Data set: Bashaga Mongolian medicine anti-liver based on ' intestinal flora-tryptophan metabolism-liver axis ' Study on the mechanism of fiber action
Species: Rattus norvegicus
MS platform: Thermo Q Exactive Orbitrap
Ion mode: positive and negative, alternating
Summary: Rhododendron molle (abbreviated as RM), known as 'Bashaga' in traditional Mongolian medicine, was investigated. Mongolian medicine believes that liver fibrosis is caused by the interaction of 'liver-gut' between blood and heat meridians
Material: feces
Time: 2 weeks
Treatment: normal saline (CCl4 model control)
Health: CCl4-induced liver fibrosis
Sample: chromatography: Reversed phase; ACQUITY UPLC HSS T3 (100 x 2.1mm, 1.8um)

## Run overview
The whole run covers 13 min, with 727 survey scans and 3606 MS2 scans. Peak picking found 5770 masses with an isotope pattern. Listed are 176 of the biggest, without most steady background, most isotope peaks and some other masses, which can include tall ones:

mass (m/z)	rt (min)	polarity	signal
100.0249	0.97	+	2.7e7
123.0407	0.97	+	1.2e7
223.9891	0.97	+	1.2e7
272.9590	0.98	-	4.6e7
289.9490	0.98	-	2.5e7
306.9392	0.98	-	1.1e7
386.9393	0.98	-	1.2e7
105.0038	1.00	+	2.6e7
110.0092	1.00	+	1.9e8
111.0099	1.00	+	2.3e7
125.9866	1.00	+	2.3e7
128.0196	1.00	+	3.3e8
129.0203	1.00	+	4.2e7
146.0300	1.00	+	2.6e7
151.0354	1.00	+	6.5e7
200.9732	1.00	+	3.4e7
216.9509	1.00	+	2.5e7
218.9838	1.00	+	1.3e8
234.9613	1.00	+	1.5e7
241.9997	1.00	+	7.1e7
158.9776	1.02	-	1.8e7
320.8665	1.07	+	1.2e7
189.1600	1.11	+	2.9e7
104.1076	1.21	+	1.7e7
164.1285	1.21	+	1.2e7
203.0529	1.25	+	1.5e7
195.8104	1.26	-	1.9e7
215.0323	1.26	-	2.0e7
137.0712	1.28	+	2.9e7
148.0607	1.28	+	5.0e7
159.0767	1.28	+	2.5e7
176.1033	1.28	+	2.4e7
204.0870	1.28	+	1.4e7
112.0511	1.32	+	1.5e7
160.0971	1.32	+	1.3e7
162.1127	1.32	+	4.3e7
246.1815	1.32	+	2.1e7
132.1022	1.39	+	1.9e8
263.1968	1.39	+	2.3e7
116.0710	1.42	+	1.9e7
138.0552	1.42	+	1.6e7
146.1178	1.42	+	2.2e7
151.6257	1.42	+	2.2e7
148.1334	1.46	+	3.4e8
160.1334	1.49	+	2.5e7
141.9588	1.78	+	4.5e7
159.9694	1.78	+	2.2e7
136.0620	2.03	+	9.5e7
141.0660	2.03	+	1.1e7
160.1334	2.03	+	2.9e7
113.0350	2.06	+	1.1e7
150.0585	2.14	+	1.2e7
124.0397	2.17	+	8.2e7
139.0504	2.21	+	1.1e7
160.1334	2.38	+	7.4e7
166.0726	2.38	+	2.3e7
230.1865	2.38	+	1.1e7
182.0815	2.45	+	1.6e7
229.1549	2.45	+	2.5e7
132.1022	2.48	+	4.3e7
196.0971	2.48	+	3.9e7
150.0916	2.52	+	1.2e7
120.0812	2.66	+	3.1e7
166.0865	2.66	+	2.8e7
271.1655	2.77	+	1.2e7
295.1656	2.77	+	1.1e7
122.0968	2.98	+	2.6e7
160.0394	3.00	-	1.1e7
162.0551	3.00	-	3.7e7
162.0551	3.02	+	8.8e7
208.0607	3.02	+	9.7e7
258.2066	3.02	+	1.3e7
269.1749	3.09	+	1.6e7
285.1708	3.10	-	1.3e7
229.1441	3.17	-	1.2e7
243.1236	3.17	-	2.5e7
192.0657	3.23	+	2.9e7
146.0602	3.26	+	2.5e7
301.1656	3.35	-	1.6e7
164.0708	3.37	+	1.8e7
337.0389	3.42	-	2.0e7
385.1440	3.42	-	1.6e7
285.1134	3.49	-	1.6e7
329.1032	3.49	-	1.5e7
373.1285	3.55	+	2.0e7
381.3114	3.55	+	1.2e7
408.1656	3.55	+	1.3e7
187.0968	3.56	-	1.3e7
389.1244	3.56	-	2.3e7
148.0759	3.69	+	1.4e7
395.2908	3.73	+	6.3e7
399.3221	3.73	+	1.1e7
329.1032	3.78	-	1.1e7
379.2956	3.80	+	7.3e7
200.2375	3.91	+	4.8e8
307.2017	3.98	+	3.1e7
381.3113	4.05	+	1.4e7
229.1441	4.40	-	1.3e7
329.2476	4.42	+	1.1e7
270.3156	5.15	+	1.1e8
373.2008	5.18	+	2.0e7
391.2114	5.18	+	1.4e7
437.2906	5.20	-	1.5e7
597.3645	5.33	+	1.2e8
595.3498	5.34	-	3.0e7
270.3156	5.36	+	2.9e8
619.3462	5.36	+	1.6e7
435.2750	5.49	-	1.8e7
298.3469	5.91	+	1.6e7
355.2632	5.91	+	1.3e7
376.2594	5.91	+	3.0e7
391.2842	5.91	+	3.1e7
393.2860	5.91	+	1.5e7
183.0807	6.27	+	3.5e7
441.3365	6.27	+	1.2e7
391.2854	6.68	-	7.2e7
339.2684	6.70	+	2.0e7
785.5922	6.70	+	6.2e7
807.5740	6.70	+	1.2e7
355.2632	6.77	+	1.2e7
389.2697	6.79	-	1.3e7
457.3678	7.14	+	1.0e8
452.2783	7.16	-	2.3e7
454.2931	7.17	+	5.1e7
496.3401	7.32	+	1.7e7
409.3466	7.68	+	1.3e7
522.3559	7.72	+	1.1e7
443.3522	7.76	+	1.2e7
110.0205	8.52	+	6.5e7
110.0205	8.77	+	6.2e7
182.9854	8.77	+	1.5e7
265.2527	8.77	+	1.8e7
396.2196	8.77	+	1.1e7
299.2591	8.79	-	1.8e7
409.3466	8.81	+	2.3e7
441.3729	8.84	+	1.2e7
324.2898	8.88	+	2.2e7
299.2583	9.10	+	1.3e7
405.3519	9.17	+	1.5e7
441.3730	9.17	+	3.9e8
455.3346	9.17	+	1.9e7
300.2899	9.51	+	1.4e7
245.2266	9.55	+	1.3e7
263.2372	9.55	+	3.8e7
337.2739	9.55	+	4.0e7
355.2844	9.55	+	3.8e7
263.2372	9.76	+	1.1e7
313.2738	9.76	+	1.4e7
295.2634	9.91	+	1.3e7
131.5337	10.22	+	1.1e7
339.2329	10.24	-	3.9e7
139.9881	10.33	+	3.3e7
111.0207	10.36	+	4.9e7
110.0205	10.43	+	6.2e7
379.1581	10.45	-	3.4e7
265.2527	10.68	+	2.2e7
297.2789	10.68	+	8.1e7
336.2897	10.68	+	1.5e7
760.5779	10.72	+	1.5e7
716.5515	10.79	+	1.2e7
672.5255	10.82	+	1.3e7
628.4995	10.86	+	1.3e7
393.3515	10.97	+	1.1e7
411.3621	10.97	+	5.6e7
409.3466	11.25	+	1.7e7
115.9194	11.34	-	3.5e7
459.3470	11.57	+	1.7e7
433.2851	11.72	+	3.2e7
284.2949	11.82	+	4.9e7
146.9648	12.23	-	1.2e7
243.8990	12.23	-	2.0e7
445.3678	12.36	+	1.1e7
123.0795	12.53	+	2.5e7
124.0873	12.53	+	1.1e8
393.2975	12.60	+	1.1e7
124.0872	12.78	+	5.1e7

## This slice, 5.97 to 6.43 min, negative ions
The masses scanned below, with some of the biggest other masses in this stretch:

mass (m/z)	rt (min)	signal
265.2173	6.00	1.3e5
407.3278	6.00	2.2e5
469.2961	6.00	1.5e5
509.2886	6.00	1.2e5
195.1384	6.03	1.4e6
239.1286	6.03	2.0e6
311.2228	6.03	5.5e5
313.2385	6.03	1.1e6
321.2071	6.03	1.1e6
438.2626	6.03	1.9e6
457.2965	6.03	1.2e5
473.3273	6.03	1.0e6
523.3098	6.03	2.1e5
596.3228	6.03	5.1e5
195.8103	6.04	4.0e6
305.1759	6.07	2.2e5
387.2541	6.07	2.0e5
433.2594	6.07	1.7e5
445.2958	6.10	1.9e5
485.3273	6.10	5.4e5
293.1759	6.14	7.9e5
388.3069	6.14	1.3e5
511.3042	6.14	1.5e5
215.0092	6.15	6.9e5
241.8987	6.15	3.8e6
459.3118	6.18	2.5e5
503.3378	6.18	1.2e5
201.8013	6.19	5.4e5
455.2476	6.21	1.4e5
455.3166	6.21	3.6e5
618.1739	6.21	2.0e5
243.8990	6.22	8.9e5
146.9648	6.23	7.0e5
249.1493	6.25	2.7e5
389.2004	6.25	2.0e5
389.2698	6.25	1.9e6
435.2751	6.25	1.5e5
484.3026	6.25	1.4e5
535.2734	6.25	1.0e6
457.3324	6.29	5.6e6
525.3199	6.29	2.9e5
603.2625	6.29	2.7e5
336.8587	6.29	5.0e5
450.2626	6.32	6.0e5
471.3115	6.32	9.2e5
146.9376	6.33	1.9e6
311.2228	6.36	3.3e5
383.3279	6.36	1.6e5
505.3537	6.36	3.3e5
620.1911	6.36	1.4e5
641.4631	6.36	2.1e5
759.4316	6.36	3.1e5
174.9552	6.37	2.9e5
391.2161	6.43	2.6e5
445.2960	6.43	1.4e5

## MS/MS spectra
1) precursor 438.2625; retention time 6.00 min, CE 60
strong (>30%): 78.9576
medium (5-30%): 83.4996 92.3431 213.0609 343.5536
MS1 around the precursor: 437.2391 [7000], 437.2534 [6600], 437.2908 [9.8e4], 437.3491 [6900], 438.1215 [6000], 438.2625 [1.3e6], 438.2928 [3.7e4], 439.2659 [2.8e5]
Tentative composition C20H41NO7P-. This scan alone may not settle the call.

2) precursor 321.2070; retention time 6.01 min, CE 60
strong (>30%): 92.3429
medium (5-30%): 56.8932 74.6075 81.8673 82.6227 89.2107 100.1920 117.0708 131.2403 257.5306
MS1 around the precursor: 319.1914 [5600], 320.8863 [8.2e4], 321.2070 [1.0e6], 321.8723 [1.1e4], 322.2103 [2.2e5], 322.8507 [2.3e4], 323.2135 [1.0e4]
The ion is C19H29O4-. Some main peaks are unassigned, so the spectrum may be mixed.

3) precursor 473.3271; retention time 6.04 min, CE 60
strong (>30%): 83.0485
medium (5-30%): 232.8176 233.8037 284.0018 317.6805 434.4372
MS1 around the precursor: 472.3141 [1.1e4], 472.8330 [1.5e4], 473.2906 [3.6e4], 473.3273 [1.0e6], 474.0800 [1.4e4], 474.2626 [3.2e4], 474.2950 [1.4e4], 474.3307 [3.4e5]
Tentative composition C29H45O5-. Some main peaks are unassigned, so the spectrum may be mixed.

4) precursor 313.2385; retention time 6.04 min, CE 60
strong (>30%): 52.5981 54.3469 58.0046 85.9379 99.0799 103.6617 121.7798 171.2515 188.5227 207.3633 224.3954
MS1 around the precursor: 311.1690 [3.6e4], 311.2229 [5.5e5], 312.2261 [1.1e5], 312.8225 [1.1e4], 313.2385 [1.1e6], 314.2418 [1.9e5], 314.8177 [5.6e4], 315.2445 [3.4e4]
Tentative composition C18H33O4-. Some main peaks are unassigned, so the spectrum may be mixed.

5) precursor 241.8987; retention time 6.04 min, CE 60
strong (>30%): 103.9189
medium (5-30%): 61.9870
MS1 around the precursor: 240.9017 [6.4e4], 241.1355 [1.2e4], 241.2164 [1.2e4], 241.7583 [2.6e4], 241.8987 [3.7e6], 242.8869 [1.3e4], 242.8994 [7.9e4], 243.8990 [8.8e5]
Reads as inorganic or metal-containing ion. This scan alone may not settle the call. (p = 0.77)

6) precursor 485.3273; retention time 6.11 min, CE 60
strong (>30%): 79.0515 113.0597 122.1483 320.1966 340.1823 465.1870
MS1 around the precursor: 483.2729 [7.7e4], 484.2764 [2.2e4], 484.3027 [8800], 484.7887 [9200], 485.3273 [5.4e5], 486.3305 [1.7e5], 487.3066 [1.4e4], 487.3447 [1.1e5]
Tentative composition C30H45O5-. Some main peaks are unassigned, so the spectrum may be mixed.

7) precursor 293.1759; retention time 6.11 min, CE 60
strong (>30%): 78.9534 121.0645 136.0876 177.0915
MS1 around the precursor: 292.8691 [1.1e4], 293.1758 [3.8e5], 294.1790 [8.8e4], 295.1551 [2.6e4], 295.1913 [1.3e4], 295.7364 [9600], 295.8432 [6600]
Tentative composition C17H25O4-. Some main peaks are unassigned, so the spectrum may be mixed.

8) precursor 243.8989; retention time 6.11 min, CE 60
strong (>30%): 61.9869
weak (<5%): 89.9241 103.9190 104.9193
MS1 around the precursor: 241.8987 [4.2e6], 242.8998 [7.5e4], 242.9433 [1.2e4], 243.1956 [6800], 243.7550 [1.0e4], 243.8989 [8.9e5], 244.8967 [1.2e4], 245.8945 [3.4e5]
Reads as inorganic or metal-containing ion. This scan alone may not settle the call. (p = 0.78)

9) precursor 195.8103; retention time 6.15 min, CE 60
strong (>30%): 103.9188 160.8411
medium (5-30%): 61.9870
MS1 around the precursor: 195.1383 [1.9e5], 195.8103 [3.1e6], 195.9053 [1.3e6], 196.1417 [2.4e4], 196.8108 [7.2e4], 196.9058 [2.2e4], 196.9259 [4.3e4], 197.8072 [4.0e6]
Reads as inorganic or metal-containing ion. This scan alone may not settle the call. (p = 0.78)

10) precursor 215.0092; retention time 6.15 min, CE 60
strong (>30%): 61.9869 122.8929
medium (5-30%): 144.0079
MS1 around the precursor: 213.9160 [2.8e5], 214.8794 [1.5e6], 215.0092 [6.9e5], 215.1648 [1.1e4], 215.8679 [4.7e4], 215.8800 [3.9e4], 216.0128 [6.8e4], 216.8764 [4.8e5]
Reads as inorganic or metal-containing ion. (p = 0.80) The spectrum may be mixed.

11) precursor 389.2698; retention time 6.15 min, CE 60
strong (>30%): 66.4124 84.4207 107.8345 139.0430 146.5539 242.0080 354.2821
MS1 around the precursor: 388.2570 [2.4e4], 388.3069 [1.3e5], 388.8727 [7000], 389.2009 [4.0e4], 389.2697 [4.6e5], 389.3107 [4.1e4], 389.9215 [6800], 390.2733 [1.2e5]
Tentative composition C24H37O4-. Some main peaks are unassigned, so the spectrum may be mixed.

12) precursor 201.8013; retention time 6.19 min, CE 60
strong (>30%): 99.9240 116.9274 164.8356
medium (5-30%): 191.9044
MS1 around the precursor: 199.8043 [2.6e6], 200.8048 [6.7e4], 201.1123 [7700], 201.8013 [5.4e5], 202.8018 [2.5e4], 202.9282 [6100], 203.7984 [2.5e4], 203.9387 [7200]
Reads as inorganic or metal-containing ion. (p = 0.80)

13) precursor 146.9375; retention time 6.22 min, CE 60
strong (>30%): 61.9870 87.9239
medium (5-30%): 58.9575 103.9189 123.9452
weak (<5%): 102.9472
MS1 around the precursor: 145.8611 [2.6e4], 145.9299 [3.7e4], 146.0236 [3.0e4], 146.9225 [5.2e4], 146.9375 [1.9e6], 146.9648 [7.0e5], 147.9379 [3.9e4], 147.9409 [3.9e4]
Reads as inorganic or metal-containing ion. (p = 0.80)

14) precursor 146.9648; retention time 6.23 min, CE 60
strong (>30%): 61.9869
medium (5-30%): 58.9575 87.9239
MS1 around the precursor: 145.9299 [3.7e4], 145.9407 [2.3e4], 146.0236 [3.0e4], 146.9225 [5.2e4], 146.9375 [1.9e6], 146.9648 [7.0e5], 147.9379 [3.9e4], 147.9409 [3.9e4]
Reads as inorganic or metal-containing ion. (p = 0.65) The spectrum may be mixed.

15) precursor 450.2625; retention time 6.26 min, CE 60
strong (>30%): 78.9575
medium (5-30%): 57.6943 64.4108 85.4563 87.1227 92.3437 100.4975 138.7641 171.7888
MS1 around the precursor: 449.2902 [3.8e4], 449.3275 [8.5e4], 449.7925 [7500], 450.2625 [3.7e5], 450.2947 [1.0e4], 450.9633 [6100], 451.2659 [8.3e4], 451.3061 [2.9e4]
Tentative composition C21H41NO7P-. Some main peaks are unassigned, so the spectrum may be mixed.

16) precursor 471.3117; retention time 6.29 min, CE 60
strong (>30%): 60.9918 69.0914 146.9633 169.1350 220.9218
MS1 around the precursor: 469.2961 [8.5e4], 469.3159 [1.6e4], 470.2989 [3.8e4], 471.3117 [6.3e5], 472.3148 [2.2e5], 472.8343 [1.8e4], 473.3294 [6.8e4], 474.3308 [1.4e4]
Tentative composition C29H43O5-. This scan alone may not settle the call. Some main peaks are unassigned, so the spectrum may be mixed.

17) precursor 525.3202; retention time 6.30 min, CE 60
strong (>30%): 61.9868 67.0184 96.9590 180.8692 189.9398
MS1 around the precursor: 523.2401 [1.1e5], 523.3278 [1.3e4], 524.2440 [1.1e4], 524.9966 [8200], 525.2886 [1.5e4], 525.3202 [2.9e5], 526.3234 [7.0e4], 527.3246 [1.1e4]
Tentative composition C30H46NaO6-. Another ion of the same compound would help confirm this. Some main peaks are unassigned, so the spectrum may be mixed.

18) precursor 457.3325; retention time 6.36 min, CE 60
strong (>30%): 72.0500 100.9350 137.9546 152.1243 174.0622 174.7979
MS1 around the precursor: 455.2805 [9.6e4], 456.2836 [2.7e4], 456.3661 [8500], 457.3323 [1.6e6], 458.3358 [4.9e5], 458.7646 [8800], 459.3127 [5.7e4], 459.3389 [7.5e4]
Tentative composition C29H45O4-. Some main peaks are unassigned, so the spectrum may be mixed.

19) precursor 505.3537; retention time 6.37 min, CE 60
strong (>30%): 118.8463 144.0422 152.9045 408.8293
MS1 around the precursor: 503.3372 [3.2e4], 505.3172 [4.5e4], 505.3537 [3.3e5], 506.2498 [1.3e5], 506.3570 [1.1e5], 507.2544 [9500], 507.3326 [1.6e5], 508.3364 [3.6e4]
Tentative composition C30H49O6-. Some main peaks are unassigned, so the spectrum may be mixed.

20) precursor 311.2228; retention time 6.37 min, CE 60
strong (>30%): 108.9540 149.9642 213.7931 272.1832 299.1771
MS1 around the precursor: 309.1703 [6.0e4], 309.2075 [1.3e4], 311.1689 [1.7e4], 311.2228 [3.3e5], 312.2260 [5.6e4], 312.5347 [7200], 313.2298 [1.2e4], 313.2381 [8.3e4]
Tentative composition C18H31O4-. Some main peaks are unassigned, so the spectrum may be mixed.

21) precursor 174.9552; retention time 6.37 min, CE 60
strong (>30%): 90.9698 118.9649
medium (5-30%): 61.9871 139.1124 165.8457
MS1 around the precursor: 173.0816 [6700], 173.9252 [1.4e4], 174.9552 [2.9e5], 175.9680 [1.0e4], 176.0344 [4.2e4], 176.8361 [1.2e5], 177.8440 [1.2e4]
Reads as inorganic or metal-containing ion. (p = 0.80)

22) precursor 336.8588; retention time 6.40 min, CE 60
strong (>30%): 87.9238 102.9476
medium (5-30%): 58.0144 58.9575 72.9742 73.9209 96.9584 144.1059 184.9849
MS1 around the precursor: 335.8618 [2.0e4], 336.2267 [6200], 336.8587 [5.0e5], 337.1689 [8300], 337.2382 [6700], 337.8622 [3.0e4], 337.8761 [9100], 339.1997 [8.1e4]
Reads as inorganic or metal-containing ion. (p = 0.80)

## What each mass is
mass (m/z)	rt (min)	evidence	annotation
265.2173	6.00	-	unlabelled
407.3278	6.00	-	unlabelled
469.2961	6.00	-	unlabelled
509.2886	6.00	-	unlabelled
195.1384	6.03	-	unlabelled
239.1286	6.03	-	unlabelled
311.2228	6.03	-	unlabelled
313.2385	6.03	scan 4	tentatively C18H33O4- (the spectrum may be mixed)
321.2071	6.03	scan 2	probably C19H29O4- (the spectrum may be mixed)
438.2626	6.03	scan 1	tentatively C20H41NO7P-
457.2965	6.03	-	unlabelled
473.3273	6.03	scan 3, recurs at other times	tentatively C29H45O5- (the spectrum may be mixed) (perhaps background, or a peak's tail)
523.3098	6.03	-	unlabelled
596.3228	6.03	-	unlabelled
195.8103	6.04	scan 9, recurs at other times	probably an inorganic or metal-containing ion (perhaps background, or a peak's tail)
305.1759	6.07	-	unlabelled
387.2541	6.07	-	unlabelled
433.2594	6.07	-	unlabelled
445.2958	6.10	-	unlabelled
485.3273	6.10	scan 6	tentatively C30H45O5- (the spectrum may be mixed)
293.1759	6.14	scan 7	tentatively C17H25O4- (the spectrum may be mixed)
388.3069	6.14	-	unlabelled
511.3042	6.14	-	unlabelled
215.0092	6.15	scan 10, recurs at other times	probably an inorganic or metal-containing ion (perhaps background, or a peak's tail)
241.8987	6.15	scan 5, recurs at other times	probably an inorganic or metal-containing ion (perhaps background, or a peak's tail)
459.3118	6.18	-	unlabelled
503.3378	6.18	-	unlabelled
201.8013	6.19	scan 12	probably an inorganic or metal-containing ion
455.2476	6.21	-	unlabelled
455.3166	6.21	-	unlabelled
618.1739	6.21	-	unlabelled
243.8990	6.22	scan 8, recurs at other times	probably an inorganic or metal-containing ion (perhaps background, or a peak's tail)
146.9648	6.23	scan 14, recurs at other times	probably an inorganic or metal-containing ion (perhaps background, or a peak's tail)
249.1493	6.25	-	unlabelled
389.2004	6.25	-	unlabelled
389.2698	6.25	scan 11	tentatively C24H37O4- (the spectrum may be mixed)
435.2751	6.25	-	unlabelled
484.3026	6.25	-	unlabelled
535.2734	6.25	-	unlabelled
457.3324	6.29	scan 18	tentatively C29H45O4- (the spectrum may be mixed)
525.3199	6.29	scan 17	tentatively C30H46NaO6- (the spectrum may be mixed)
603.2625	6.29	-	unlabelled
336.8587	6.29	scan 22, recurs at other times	probably an inorganic or metal-containing ion (perhaps background, or a peak's tail)
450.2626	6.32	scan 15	tentatively C21H41NO7P- (the spectrum may be mixed)
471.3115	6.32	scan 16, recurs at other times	tentatively C29H43O5- (the spectrum may be mixed) (perhaps background, or a peak's tail)
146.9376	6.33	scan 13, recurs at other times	probably an inorganic or metal-containing ion (perhaps background, or a peak's tail)
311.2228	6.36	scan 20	tentatively C18H31O4- (the spectrum may be mixed)
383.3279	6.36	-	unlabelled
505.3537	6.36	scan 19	tentatively C30H49O6- (the spectrum may be mixed)
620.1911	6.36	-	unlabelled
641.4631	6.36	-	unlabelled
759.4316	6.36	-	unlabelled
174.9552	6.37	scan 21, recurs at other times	probably an inorganic or metal-containing ion (perhaps background, or a peak's tail)
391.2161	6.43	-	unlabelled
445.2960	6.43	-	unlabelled